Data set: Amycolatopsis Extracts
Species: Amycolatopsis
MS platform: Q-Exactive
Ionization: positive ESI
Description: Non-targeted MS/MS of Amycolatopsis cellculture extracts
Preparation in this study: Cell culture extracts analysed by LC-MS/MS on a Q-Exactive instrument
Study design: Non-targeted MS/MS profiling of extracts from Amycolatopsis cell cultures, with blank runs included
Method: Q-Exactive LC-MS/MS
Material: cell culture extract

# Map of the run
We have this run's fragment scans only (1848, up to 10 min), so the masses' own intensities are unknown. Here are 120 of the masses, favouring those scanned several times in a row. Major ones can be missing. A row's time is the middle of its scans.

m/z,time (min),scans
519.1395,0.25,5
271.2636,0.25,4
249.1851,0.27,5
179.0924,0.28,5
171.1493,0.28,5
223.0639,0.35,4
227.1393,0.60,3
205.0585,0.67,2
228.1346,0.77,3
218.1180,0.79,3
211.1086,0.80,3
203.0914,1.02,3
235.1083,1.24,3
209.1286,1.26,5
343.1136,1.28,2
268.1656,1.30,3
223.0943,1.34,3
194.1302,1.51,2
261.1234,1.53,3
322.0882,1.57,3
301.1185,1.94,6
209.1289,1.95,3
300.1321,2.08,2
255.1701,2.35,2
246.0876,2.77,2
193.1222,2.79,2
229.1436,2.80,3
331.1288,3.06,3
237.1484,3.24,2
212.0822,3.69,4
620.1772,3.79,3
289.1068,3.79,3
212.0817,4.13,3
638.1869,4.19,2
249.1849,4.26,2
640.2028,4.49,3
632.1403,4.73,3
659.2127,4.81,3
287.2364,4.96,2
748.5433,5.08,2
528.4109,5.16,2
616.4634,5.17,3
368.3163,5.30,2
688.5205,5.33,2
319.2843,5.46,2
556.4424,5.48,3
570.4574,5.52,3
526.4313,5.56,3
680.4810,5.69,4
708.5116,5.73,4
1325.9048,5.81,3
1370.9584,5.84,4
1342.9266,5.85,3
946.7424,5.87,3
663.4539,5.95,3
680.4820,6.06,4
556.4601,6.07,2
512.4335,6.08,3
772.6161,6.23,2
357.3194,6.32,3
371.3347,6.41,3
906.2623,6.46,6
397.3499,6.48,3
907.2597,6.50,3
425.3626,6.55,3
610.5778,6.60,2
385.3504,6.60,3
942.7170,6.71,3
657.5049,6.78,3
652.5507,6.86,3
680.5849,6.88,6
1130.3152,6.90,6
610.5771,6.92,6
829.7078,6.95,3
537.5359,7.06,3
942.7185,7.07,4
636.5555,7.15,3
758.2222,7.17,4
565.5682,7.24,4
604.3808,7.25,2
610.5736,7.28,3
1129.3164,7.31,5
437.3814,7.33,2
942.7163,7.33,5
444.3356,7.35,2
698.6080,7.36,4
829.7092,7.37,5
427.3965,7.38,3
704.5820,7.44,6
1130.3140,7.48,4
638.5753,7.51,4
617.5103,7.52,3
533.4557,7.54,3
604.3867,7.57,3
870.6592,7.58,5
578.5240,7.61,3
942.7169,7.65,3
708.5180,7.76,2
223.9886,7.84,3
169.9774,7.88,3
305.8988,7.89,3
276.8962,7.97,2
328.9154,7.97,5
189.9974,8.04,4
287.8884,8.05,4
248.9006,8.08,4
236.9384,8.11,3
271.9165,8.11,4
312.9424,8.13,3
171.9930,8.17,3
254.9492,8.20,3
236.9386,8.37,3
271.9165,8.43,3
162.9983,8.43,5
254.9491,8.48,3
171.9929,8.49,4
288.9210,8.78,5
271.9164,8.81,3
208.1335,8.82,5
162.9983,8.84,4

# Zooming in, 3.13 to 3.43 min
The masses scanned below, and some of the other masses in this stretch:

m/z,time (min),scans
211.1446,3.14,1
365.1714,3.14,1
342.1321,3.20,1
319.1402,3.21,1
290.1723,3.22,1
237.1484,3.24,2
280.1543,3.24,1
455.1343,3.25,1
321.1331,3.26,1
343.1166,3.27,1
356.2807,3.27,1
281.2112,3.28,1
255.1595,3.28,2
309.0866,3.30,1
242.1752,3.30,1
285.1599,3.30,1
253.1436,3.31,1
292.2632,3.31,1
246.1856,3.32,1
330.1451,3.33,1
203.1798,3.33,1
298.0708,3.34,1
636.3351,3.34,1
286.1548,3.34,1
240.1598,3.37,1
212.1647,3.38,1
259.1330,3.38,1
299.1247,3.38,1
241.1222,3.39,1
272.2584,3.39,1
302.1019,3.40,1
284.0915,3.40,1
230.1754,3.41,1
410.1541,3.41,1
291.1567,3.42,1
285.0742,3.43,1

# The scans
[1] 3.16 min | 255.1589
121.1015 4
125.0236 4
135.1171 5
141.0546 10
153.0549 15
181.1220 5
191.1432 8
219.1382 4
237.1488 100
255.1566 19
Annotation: Likely formula C14H22O4 ([M+H]+, ion C14H23O4+).
Fragment ions:
255.1566: C14H23O4+ precursor
237.1488: C14H21O3+
219.1382: C14H19O2+
191.1432: C13H19O+
181.1220: C11H17O2+
153.0549: C8H9O3+
141.0546: C7H9O3+
135.1171: C10H15+
125.0236: C6H5O3+
121.1015: C9H13+

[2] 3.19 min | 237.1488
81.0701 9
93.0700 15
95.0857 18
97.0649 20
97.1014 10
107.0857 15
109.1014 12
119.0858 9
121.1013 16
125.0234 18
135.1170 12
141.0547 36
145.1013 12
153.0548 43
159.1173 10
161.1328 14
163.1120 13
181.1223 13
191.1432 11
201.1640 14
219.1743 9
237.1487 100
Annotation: Elutes with scan 1, and together they fit one molecule, C14H22O4, as [M+H]+ there and [M+H-H2O]+ here. The ion is then C14H21O3+.
Fragment ions:
237.1487: C14H21O3+ precursor
191.1432: C13H19O+
181.1223: C11H17O2+
163.1120: C11H15O+
161.1328: C12H17+
159.1173: C12H15+
153.0548: C8H9O3+
145.1013: C11H13+
141.0547: C7H9O3+
135.1170: C10H15+
125.0234: C6H5O3+
121.1013: C9H13+
119.0858: C9H11+
109.1014: C8H13+
107.0857: C8H11+
97.1014: C7H13+
97.0649: C6H9O+
95.0857: C7H11+
93.0700: C7H9+
81.0701: C6H9+

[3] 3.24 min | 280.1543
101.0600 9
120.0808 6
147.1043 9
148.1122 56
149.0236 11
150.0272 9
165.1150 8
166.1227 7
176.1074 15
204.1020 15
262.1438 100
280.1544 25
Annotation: Ion formula C15H22NO4+; adduct and structure open.
Fragment ions:
280.1544: C15H22NO4+ precursor
262.1438: C15H20NO3+
204.1020: C12H14NO2+
176.1074: C11H14NO+
166.1227: C10H16NO+
149.0236: C8H5O3+
148.1122: C10H14N+
120.0808: C8H10N+
101.0600: C5H9O2+

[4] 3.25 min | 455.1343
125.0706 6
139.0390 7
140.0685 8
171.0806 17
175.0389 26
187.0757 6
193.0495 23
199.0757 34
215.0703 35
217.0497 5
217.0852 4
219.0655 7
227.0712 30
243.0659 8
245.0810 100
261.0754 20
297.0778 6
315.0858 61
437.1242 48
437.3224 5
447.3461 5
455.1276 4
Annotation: Best ion formula, uncertain: C24H23O9+.
Fragment ions:
437.1242: C24H21O8+
315.0858: C17H15O6+
297.0778: C17H13O5+
261.0754: C14H13O5+
245.0810: C14H13O4+
243.0659: C14H11O4+
227.0712: C14H11O3+
219.0655: C12H11O4+
217.0852: C13H13O3+
217.0497: C12H9O4+
215.0703: C13H11O3+
199.0757: C13H11O2+
193.0495: C10H9O4+
187.0757: C12H11O2+
175.0389: C10H7O3+
171.0806: C12H11O+
139.0390: C7H7O3+

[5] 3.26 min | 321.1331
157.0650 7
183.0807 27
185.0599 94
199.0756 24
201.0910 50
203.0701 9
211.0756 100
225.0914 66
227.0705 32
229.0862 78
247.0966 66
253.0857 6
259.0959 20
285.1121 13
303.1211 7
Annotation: Likely formula C17H20O6 ([M+H]+, ion C17H21O6+).
Fragment ions:
303.1211: C17H19O5+
285.1121: C17H17O4+
259.0959: C15H15O4+
253.0857: C16H13O3+
247.0966: C14H15O4+
229.0862: C14H13O3+
227.0705: C14H11O3+
225.0914: C15H13O2+
211.0756: C14H11O2+
203.0701: C12H11O3+
201.0910: C13H13O2+
199.0756: C13H11O2+
185.0599: C12H9O2+
183.0807: C13H11O+
157.0650: C11H9O+
Structure candidates for C17H20O6 [M+H]+, most likely first:
COC(=O)CC1CC2Cc3cccc(O)c3C(=O)C2(O)C(C)O1 (in silico) 0.12
COC(=O)CC1CC2C(O)c3cccc(O)c3C(=O)C2C(C)O1 (in silico) 0.09
none of these 0.79

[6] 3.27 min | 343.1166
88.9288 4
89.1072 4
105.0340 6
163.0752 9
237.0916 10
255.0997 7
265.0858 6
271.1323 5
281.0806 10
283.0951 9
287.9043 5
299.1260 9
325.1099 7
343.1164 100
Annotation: Elutes with scan 5, and together they fit one molecule, C17H20O6, as [M+H]+ there and [M+Na]+ here. The ion is then C17H20NaO6+.
Fragment ions:
343.1164: C17H20NaO6+ precursor
299.1260: C16H20NaO4+
283.0951: C15H16NaO4+
265.0858: C17H13O3+
255.0997: C14H16NaO3+
237.0916: C16H13O2+
163.0752: C10H11O2+
105.0340: C7H5O+

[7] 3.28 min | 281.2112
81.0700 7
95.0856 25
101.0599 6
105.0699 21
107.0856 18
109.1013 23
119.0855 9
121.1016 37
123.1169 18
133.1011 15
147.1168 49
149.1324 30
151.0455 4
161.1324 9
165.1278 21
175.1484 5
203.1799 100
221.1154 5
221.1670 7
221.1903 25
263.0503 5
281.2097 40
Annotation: Ion formula C17H29O3+; adduct and structure open.
Fragment ions:
281.2097: C17H29O3+ precursor
221.1903: C15H25O+
203.1799: C15H23+
175.1484: C13H19+
165.1278: C11H17O+
161.1324: C12H17+
149.1324: C11H17+
147.1168: C11H15+
133.1011: C10H13+
123.1169: C9H15+
121.1016: C9H13+
119.0855: C9H11+
109.1013: C8H13+
107.0856: C8H11+
105.0699: C8H9+
101.0599: C5H9O2+
95.0856: C7H11+
81.0700: C6H9+

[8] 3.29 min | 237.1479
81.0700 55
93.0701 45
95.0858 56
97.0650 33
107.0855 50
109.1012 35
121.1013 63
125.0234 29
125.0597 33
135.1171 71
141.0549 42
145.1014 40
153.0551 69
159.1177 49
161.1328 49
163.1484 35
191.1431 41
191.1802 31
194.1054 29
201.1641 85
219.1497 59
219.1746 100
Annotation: Elutes with scan 1, and together they fit one molecule, C14H22O4, as [M+H]+ there and [M+H-H2O]+ here. The ion is then C14H21O3+.
Fragment ions:
191.1431: C13H19O+
163.1484: C12H19+
161.1328: C12H17+
159.1177: C12H15+
153.0551: C8H9O3+
145.1014: C11H13+
141.0549: C7H9O3+
135.1171: C10H15+
125.0597: C7H9O2+
125.0234: C6H5O3+
121.1013: C9H13+
109.1012: C8H13+
107.0855: C8H11+
97.0650: C6H9O+
95.0858: C7H11+
93.0701: C7H9+
81.0700: C6H9+

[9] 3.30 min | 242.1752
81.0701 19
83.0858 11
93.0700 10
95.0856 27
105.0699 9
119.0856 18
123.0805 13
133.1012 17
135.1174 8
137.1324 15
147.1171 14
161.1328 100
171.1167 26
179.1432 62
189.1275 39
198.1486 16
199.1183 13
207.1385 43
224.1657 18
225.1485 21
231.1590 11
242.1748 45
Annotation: Ion formula C13H24NO3+; adduct and structure open.
Fragment ions:
242.1748: C13H24NO3+ precursor
225.1485: C13H21O3+
224.1657: C13H22NO2+
207.1385: C13H19O2+
198.1486: C11H20NO2+
189.1275: C13H17O+
179.1432: C12H19O+
171.1167: C13H15+
161.1328: C12H17+
147.1171: C11H15+
137.1324: C10H17+
135.1174: C10H15+
133.1012: C10H13+
123.0805: C8H11O+
119.0856: C9H11+
105.0699: C8H9+
95.0856: C7H11+
93.0700: C7H9+
83.0858: C6H11+
81.0701: C6H9+

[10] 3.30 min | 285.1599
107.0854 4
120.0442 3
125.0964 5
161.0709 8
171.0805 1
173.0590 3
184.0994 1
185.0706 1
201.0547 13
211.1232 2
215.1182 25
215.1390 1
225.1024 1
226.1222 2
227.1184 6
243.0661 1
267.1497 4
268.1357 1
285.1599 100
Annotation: Likely formula C17H20N2O2 ([M+H]+, ion C17H21N2O2+).
Fragment ions:
285.1599: C17H21N2O2+ precursor
267.1497: C17H19N2O+
227.1184: C14H15N2O+
226.1222: C15H16NO+
225.1024: C14H13N2O+
215.1182: C13H15N2O+
211.1232: C14H15N2+
185.0706: C11H9N2O+
173.0590: C11H9O2+
171.0805: C12H11O+
161.0709: C9H9N2O+
125.0964: C8H13O+
120.0442: C7H6NO+
107.0854: C8H11+

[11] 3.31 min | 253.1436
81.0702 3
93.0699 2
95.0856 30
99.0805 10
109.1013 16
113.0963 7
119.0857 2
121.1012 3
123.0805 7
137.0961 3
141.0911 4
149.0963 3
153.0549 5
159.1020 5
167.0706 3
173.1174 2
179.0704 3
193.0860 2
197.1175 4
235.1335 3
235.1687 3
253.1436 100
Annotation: Likely formula C14H20O4 ([M+H]+, ion C14H21O4+).
Fragment ions:
253.1436: C14H21O4+ precursor
235.1335: C14H19O3+
197.1175: C11H17O3+
193.0860: C11H13O3+
179.0704: C10H11O3+
173.1174: C9H17O3+
167.0706: C9H11O3+
159.1020: C8H15O3+
153.0549: C8H9O3+
149.0963: C10H13O+
141.0911: C8H13O2+
137.0961: C9H13O+
123.0805: C8H11O+
121.1012: C9H13+
119.0857: C9H11+
113.0963: C7H13O+
109.1013: C8H13+
99.0805: C6H11O+
95.0856: C7H11+
93.0699: C7H9+
81.0702: C6H9+

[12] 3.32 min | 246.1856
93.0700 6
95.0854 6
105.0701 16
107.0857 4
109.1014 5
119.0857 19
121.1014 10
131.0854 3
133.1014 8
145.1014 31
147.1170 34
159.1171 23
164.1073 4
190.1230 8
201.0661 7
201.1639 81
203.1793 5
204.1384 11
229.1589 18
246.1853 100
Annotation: Likely formula C16H23NO ([M+H]+, ion C16H24NO+).
Fragment ions:
246.1853: C16H24NO+ precursor
229.1589: C16H21O+
204.1384: C13H18NO+
203.1793: C15H23+
201.1639: C15H21+
190.1230: C12H16NO+
164.1073: C10H14NO+
159.1171: C12H15+
147.1170: C11H15+
145.1014: C11H13+
133.1014: C10H13+
131.0854: C10H11+
121.1014: C9H13+
119.0857: C9H11+
109.1014: C8H13+
107.0857: C8H11+
105.0701: C8H9+
95.0854: C7H11+
93.0700: C7H9+

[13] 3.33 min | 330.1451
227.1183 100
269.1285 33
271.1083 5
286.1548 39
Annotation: Likely formula C17H19N3O4 ([M+H]+, ion C17H20N3O4+).
Fragment ions:
286.1548: C16H20N3O2+
271.1083: C15H15N2O3+
269.1285: C16H17N2O2+
227.1183: C14H15N2O+

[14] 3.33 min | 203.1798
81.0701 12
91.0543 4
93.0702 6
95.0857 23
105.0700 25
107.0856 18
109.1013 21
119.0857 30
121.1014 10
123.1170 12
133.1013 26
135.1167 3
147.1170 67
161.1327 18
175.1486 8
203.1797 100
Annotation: Ion formula C15H23+; adduct and structure open.
Fragment ions:
203.1797: C15H23+ precursor
175.1486: C13H19+
161.1327: C12H17+
147.1170: C11H15+
135.1167: C10H15+
133.1013: C10H13+
123.1170: C9H15+
121.1014: C9H13+
119.0857: C9H11+
109.1013: C8H13+
107.0856: C8H11+
105.0700: C8H9+
95.0857: C7H11+
93.0702: C7H9+
91.0543: C7H7+
81.0701: C6H9+

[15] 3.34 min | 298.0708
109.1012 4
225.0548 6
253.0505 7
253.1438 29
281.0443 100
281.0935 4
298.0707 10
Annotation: Best ion formula, uncertain: C16H12NO5+.
Fragment ions:
298.0707: C16H12NO5+ precursor
281.0443: C16H9O5+
253.0505: C15H9O4+
225.0548: C14H9O3+

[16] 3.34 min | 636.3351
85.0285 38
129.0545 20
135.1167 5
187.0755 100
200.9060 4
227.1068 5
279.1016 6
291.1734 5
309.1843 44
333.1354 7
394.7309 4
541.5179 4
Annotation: Small ions: 135.1167 C10H15+, 85.0285 C4H5O2+. Tentative formulas, best first: C31H51NNaO11+ 0.08. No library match.

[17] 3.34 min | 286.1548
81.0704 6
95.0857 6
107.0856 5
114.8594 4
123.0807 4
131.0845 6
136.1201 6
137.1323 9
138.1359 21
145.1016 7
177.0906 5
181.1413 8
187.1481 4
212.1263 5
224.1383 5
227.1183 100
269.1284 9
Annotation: Ion formula C16H20N3O2+; adduct and structure open.
Fragment ions:
269.1284: C16H17N2O2+
227.1183: C14H15N2O+
187.1481: C14H19+
177.0906: C11H13O2+
145.1016: C11H13+
137.1323: C10H17+
123.0807: C8H11O+
107.0856: C8H11+
95.0857: C7H11+
81.0704: C6H9+

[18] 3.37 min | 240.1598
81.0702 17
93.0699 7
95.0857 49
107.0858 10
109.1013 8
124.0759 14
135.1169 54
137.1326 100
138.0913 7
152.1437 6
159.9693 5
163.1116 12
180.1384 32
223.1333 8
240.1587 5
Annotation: Ion formula C13H22NO3+; adduct and structure open.
Fragment ions:
240.1587: C13H22NO3+ precursor
223.1333: C13H19O3+
180.1384: C11H18NO+
163.1116: C11H15O+
152.1437: C10H18N+
138.0913: C8H12NO+
137.1326: C10H17+
135.1169: C10H15+
124.0759: C7H10NO+
109.1013: C8H13+
107.0858: C8H11+
95.0857: C7H11+
93.0699: C7H9+
81.0702: C6H9+

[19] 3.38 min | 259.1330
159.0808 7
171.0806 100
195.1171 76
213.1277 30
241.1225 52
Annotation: Likely formula C16H18O3 ([M+H]+, ion C16H19O3+).
Fragment ions:
241.1225: C16H17O2+
213.1277: C15H17O+
195.1171: C15H15+
171.0806: C12H11O+
159.0808: C11H11O+

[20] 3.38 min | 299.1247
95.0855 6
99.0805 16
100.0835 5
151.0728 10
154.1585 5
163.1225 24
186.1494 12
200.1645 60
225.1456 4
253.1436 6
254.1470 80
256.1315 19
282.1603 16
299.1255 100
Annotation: Best ion formula, uncertain: C16H20NaO4+. This ion alone may not settle the call. Some main peaks are unassigned, so the spectrum may be mixed.

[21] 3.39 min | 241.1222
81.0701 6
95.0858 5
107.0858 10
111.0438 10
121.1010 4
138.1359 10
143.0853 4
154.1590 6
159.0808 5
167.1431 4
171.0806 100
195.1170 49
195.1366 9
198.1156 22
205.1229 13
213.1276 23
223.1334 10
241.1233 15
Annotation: Appears at about the same time as scan 19, and together they fit one molecule, C16H18O3, as [M+H]+ there and [M+H-H2O]+ here. That would make the ion C16H17O2+.
Fragment ions:
241.1233: C16H17O2+ precursor
213.1276: C15H17O+
195.1170: C15H15+
171.0806: C12H11O+
159.0808: C11H11O+
143.0853: C11H11+
121.1010: C9H13+
111.0438: C6H7O2+
107.0858: C8H11+
95.0858: C7H11+
81.0701: C6H9+

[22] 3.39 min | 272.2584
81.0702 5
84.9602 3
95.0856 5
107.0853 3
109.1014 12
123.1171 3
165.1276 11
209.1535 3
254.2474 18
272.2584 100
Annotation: Likely formula C16H33NO2 ([M+H]+, ion C16H34NO2+).
Fragment ions:
272.2584: C16H34NO2+ precursor
254.2474: C16H32NO+
123.1171: C9H15+
109.1014: C8H13+
107.0853: C8H11+
95.0856: C7H11+
81.0702: C6H9+

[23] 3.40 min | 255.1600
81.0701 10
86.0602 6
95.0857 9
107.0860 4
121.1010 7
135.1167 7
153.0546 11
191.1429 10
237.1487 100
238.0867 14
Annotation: Likely formula C14H22O4 ([M+H]+, ion C14H23O4+).
Fragment ions:
237.1487: C14H21O3+
191.1429: C13H19O+
153.0546: C8H9O3+
135.1167: C10H15+
121.1010: C9H13+
107.0860: C8H11+
95.0857: C7H11+
81.0701: C6H9+

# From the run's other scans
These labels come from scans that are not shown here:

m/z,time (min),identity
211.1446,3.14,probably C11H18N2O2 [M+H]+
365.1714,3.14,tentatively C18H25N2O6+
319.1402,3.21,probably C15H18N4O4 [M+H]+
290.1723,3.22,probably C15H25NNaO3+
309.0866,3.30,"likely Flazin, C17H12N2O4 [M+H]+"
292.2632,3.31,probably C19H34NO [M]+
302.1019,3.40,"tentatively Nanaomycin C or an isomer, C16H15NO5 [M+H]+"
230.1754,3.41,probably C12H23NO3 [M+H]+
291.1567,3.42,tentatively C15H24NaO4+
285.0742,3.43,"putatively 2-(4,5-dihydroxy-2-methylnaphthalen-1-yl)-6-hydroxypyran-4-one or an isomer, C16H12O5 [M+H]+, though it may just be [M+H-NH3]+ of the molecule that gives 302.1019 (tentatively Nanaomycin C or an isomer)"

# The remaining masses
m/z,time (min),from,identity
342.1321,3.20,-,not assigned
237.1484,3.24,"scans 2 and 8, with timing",probably [M+H-H2O]+ of the molecule that gives 255.1595 (C14H22O4)
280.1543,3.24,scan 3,C15H22NO4+
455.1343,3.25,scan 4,tentatively C24H23O9+
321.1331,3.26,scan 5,probably C17H20O6 [M+H]+
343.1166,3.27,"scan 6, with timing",probably [M+Na]+ of the molecule that gives 321.1331 (C17H20O6)
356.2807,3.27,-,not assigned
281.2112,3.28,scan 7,C17H29O3+
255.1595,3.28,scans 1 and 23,probably C14H22O4 [M+H]+
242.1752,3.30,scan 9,C13H24NO3+
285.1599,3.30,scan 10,probably C17H20N2O2 [M+H]+
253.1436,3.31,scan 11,probably C14H20O4 [M+H]+
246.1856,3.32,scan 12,probably C16H23NO [M+H]+
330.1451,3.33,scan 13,probably C17H19N3O4 [M+H]+
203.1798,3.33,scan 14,C15H23+
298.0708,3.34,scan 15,tentatively C16H12NO5+
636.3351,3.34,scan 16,not assigned
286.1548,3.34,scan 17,C16H20N3O2+
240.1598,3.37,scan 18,C13H22NO3+
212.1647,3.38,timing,probably [M+H-H2O]+ of the molecule that gives 230.1754 (C12H23NO3)
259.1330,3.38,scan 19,probably C16H18O3 [M+H]+
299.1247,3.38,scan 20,tentatively C16H20NaO4+ (the spectrum may be mixed)
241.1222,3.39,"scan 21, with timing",probably [M+H-H2O]+ of the molecule that gives 259.1330 (C16H18O3)
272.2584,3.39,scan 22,probably C16H33NO2 [M+H]+
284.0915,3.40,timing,probably [M+H-H2O]+ of the molecule that gives 302.1019 (tentatively Nanaomycin C or an isomer)
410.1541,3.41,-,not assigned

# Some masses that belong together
- At 3.26 min, 2 masses probably come from one molecule, C17H20O6: 321.1331 [M+H]+ and 343.1166 [M+Na]+.
- At 3.28 min, 2 masses probably come from one molecule, C14H22O4: 255.1595 [M+H]+ and 237.1484 [M+H-H2O]+.
- At 3.38 min, 2 masses probably come from one molecule, C16H18O3: 259.1330 [M+H]+ and 241.1222 [M+H-H2O]+.
- At 3.40 min, 2 masses probably come from one molecule, tentatively Nanaomycin C or an isomer (C16H15NO5): 302.1019 [M+H]+ and 284.0915 [M+H-H2O]+.
- At 3.41 min, 2 masses probably come from one molecule, C12H23NO3: 230.1754 [M+H]+ and 212.1647 [M+H-H2O]+.